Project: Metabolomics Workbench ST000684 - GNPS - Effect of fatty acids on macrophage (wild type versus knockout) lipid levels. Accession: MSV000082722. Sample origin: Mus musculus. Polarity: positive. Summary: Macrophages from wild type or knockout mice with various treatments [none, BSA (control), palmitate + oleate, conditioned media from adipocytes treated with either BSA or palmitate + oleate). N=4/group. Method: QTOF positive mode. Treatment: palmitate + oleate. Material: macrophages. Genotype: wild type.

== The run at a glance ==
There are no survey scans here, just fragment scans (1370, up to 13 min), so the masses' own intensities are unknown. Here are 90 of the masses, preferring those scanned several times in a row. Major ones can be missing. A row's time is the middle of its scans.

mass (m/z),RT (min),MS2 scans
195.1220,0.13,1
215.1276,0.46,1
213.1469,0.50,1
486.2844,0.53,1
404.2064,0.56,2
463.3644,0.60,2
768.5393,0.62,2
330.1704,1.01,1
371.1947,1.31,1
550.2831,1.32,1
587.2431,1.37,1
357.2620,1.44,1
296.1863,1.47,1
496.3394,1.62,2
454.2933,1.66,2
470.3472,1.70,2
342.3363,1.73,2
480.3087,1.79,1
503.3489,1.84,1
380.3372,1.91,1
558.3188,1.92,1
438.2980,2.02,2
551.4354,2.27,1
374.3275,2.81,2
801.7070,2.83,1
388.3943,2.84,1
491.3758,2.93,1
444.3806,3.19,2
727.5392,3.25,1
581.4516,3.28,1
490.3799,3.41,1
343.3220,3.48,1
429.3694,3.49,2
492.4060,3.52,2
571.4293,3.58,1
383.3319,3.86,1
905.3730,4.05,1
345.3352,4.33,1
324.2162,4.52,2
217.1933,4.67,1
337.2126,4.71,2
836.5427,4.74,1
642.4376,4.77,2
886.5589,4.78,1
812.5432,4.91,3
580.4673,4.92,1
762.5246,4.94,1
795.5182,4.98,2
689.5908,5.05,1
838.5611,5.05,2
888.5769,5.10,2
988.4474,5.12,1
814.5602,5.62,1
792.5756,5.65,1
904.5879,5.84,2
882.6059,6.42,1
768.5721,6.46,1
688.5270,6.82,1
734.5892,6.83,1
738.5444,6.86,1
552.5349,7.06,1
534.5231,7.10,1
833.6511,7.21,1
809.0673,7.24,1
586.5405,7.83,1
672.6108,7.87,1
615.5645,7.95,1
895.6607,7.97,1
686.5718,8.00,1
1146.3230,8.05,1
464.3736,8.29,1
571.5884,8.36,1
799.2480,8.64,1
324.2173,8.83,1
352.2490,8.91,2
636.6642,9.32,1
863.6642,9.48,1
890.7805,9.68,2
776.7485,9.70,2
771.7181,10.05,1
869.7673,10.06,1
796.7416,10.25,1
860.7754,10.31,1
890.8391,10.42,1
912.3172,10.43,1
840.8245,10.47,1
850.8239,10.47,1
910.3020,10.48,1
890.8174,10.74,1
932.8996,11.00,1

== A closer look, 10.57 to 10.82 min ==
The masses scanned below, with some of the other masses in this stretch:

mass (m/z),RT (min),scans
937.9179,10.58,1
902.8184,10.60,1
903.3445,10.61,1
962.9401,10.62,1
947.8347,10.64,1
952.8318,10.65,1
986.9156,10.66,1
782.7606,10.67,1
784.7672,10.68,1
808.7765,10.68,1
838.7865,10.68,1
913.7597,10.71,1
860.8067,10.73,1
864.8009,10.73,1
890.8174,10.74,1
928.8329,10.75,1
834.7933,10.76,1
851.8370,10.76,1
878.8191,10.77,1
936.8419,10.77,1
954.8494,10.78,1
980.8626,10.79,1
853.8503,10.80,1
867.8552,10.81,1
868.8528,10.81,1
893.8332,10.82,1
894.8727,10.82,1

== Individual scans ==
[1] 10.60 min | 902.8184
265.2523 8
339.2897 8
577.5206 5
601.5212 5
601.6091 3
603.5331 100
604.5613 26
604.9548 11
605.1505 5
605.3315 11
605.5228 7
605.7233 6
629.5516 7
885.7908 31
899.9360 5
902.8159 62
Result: Level 3: TG 54:3 | C57H104O6 | [M+NH4]+.
Peaks: 265.2523 C18H33O+; 339.2897 C21H39O3+; 577.5206 C37H69O4+; 601.5212 C39H69O4+; 603.5331 C39H71O4+; 629.5516 C41H73O4+; 885.7908 C57H105O6+ (NH3 lost); 902.8159 precursor

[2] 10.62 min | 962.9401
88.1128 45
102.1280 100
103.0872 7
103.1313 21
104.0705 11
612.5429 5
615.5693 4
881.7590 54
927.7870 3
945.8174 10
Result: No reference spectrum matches. No formula scored well. Fragments with one fitting formula: 104.0705 C4H10NO2+, 103.0872 C4H11N2O+, 102.1280 C6H16N+, 88.1128 C5H14N+.

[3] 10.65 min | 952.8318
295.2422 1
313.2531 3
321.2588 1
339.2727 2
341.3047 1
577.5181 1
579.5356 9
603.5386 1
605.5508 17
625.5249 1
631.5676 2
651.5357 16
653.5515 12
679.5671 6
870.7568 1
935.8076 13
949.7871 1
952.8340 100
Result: [M+NH4]+ of TG 58:6, C61H106O6 (rule-based lipid annotation). Sum composition; the individual chains are not resolved.
Peaks: 295.2422 C22H31+; 313.2531 C22H33O+; 341.3047 C21H41O3+; 577.5181 C37H69O4+; 579.5356 C37H71O4+; 605.5508 C39H73O4+; 631.5676 C41H75O4+; 651.5357 C43H71O4+; 653.5515 C43H73O4+; 679.5671 C45H75O4+; 870.7568 C55H100NO6+ (C6H10 lost); 935.8076 C61H107O6+ (NH3 lost); 952.8340 precursor

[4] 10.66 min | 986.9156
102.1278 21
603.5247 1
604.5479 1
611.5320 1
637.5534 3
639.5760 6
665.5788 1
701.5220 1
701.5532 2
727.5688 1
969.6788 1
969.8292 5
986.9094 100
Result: Tentative composition C63H120NO6+. A better scan would help confirm this. Confidence 0.78.

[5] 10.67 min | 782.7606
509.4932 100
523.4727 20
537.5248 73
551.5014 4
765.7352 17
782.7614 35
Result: Ion C49H100NO5+, likely [M+NH4]+ of C49H96O5; structure open. Confidence 0.99. Class: Glycerolipids.
Peaks: 509.4932 C33H65O3+; 537.5248 C35H69O3+; 765.7352 C49H97O5+ (NH3 lost); 782.7614 precursor

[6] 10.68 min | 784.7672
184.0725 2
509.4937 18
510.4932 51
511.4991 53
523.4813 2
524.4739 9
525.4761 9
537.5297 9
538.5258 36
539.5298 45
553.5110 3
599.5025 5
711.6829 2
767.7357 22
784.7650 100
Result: Tentative composition C49H100NO5+. What was isolated is the M+2 isotope of that ion.

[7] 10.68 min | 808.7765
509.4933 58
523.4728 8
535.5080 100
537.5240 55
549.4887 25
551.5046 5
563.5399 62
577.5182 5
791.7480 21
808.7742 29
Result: Ion C51H102NO5+, likely [M+NH4]+ of C51H98O5; structure open. Confidence 1.00. Class: Glycerolipids.
Peaks: 509.4933 C33H65O3+; 523.4728 C33H63O4+; 535.5080 C35H67O3+; 537.5240 C35H69O3+; 551.5046 C35H67O4+; 563.5399 C37H71O3+; 791.7480 C51H99O5+ (NH3 lost); 808.7742 precursor

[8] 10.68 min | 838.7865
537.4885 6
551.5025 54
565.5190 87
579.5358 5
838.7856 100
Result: triacylglycerol; TG 49:0; C52H100O6; [M+NH4]+.
Peaks: 537.4885 C34H65O4+; 551.5025 C35H67O4+; 565.5190 C36H69O4+; 579.5358 C37H71O4+; 838.7856 precursor

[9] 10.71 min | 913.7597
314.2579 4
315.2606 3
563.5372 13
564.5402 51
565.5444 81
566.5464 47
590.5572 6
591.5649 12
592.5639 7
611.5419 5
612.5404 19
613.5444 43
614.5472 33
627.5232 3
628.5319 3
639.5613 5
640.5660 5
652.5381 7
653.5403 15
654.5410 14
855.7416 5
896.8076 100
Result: Tentative composition C59H102NaO5+. Another ion of the same compound would help confirm this.

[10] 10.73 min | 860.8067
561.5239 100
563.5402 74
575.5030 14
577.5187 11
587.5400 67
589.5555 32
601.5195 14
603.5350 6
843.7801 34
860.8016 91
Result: Ion C55H106NO5+, likely [M+NH4]+ of C55H102O5; structure open. Confidence 0.99. Class: Glycerolipids.
Peaks: 561.5239 C37H69O3+; 563.5402 C37H71O3+; 575.5030 C37H67O4+; 577.5187 C37H69O4+; 587.5400 C39H71O3+; 589.5555 C39H73O3+; 603.5350 C39H71O4+; 843.7801 C55H103O5+ (NH3 lost); 860.8016 precursor

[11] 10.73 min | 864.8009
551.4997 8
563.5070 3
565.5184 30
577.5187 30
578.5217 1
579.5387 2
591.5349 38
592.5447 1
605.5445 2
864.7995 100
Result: triacylglycerol; TG 51:1; C54H102O6; [M+NH4]+.
Peaks: 551.4997 C35H67O4+; 565.5184 C36H69O4+; 577.5187 C37H69O4+; 591.5349 C38H71O4+; 864.7995 precursor

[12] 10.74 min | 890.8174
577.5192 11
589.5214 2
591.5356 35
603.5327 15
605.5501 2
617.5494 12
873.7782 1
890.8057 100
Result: triacylglycerol; TG 53:2; C56H104O6; [M+NH4]+.
Peaks: 577.5192 C37H69O4+; 589.5214 C38H69O4+; 591.5356 C38H71O4+; 603.5327 C39H71O4+; 605.5501 C39H73O4+; 617.5494 C40H73O4+; 890.8057 precursor

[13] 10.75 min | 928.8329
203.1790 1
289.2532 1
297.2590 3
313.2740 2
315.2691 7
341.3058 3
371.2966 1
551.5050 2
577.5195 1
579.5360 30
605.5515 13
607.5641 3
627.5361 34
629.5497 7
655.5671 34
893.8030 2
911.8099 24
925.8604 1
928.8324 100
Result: Lipid: TG 56:4 (C59H106O6, [M+NH4]+).
Peaks: 289.2532 C20H33O+; 297.2590 C22H33+; 313.2740 C19H37O3+; 315.2691 C22H35O+; 341.3058 C21H41O3+; 551.5050 C35H67O4+; 579.5360 C37H71O4+; 605.5515 C39H73O4+; 607.5641 C39H75O4+; 627.5361 C41H71O4+; 629.5497 C41H73O4+; 655.5671 C43H75O4+; 911.8099 C59H107O6+ (NH3 lost); 928.8324 precursor

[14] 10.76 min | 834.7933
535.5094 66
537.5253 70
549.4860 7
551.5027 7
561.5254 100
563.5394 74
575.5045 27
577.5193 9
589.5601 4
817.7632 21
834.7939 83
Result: Ion C53H104NO5+, likely [M+NH4]+ of C53H100O5; structure open. Confidence 0.99. Class: Glycerolipids.
Peaks: 535.5094 C35H67O3+; 537.5253 C35H69O3+; 549.4860 C35H65O4+; 551.5027 C35H67O4+; 561.5254 C37H69O3+; 563.5394 C37H71O3+; 577.5193 C37H69O4+; 817.7632 C53H101O5+ (NH3 lost); 834.7939 precursor

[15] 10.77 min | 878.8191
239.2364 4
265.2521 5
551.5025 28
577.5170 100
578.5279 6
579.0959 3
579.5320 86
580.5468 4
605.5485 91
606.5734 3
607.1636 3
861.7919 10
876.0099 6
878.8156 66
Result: [M+NH4]+ of TG 52:1, C55H104O6 (rule-based lipid annotation).
Peaks: 265.2521 C18H33O+; 551.5025 C35H67O4+; 577.5170 C37H69O4+; 579.5320 C37H71O4+; 605.5485 C39H73O4+; 861.7919 C55H105O6+ (NH3 lost); 878.8156 precursor

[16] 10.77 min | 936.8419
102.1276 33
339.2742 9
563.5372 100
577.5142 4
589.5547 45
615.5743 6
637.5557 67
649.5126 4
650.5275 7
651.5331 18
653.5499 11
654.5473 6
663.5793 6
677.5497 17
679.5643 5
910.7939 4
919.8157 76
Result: Tentative composition C61H110NO5+. Confidence 0.54.
Peaks: 563.5372 C37H71O3+; 589.5547 C39H73O3+; 637.5557 C43H73O3+; 651.5331 C43H71O4+; 653.5499 C43H73O4+; 654.5473 C42H72NO4+; 679.5643 C45H75O4+; 919.8157 C61H107O5+ (NH3 lost)

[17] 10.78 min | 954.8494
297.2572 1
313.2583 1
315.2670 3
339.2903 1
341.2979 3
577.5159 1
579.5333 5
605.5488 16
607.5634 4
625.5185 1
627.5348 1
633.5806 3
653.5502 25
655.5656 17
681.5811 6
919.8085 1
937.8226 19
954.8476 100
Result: Lipid: TG 58:5 (C61H108O6, [M+NH4]+).
Peaks: 297.2572 C22H33+; 315.2670 C22H35O+; 579.5333 C37H71O4+; 605.5488 C39H73O4+; 607.5634 C39H75O4+; 633.5806 C41H77O4+; 653.5502 C43H73O4+; 655.5656 C43H75O4+; 681.5811 C45H77O4+; 937.8226 C61H109O6+ (NH3 lost); 954.8476 precursor

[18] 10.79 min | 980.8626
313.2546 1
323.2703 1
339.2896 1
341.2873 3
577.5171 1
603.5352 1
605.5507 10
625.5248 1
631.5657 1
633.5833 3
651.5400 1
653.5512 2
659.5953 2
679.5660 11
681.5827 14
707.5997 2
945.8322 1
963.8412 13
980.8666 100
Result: Level 3: TG 60:6 | C63H110O6 | [M+NH4]+.
Peaks: 339.2896 C21H39O3+; 577.5171 C37H69O4+; 603.5352 C39H71O4+; 605.5507 C39H73O4+; 631.5657 C41H75O4+; 633.5833 C41H77O4+; 653.5512 C43H73O4+; 659.5953 C43H79O4+; 679.5660 C45H75O4+; 681.5827 C45H77O4+; 707.5997 C47H79O4+; 963.8412 C63H111O6+ (NH3 lost); 980.8666 precursor

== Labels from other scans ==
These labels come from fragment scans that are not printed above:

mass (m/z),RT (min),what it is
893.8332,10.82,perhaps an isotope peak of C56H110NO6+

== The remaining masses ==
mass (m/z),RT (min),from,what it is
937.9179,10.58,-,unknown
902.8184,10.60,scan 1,"TG 54:3, C57H104O6 [M+NH4]+"
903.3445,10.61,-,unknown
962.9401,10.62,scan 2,unknown
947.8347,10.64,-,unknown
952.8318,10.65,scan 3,"TG 58:6, C61H106O6 [M+NH4]+"
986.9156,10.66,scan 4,tentatively C63H120NO6+
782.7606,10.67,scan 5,probably C49H96O5 [M+NH4]+
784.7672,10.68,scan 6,perhaps an isotope peak of C49H100NO5+
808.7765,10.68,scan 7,probably C51H98O5 [M+NH4]+
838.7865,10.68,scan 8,"TG 49:0, C52H100O6 [M+NH4]+"
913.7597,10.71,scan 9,tentatively C59H102NaO5+
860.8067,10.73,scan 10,probably C55H102O5 [M+NH4]+
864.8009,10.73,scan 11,"TG 51:1, C54H102O6 [M+NH4]+"
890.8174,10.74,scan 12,"TG 53:2, C56H104O6 [M+NH4]+"
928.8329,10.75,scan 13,"TG 56:4, C59H106O6 [M+NH4]+"
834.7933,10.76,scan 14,probably C53H100O5 [M+NH4]+
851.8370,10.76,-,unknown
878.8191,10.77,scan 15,"TG 52:1, C55H104O6 [M+NH4]+"
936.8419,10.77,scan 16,tentatively C61H110NO5+
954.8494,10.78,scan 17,"TG 58:5, C61H108O6 [M+NH4]+"
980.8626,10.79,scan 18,"TG 60:6, C63H110O6 [M+NH4]+"
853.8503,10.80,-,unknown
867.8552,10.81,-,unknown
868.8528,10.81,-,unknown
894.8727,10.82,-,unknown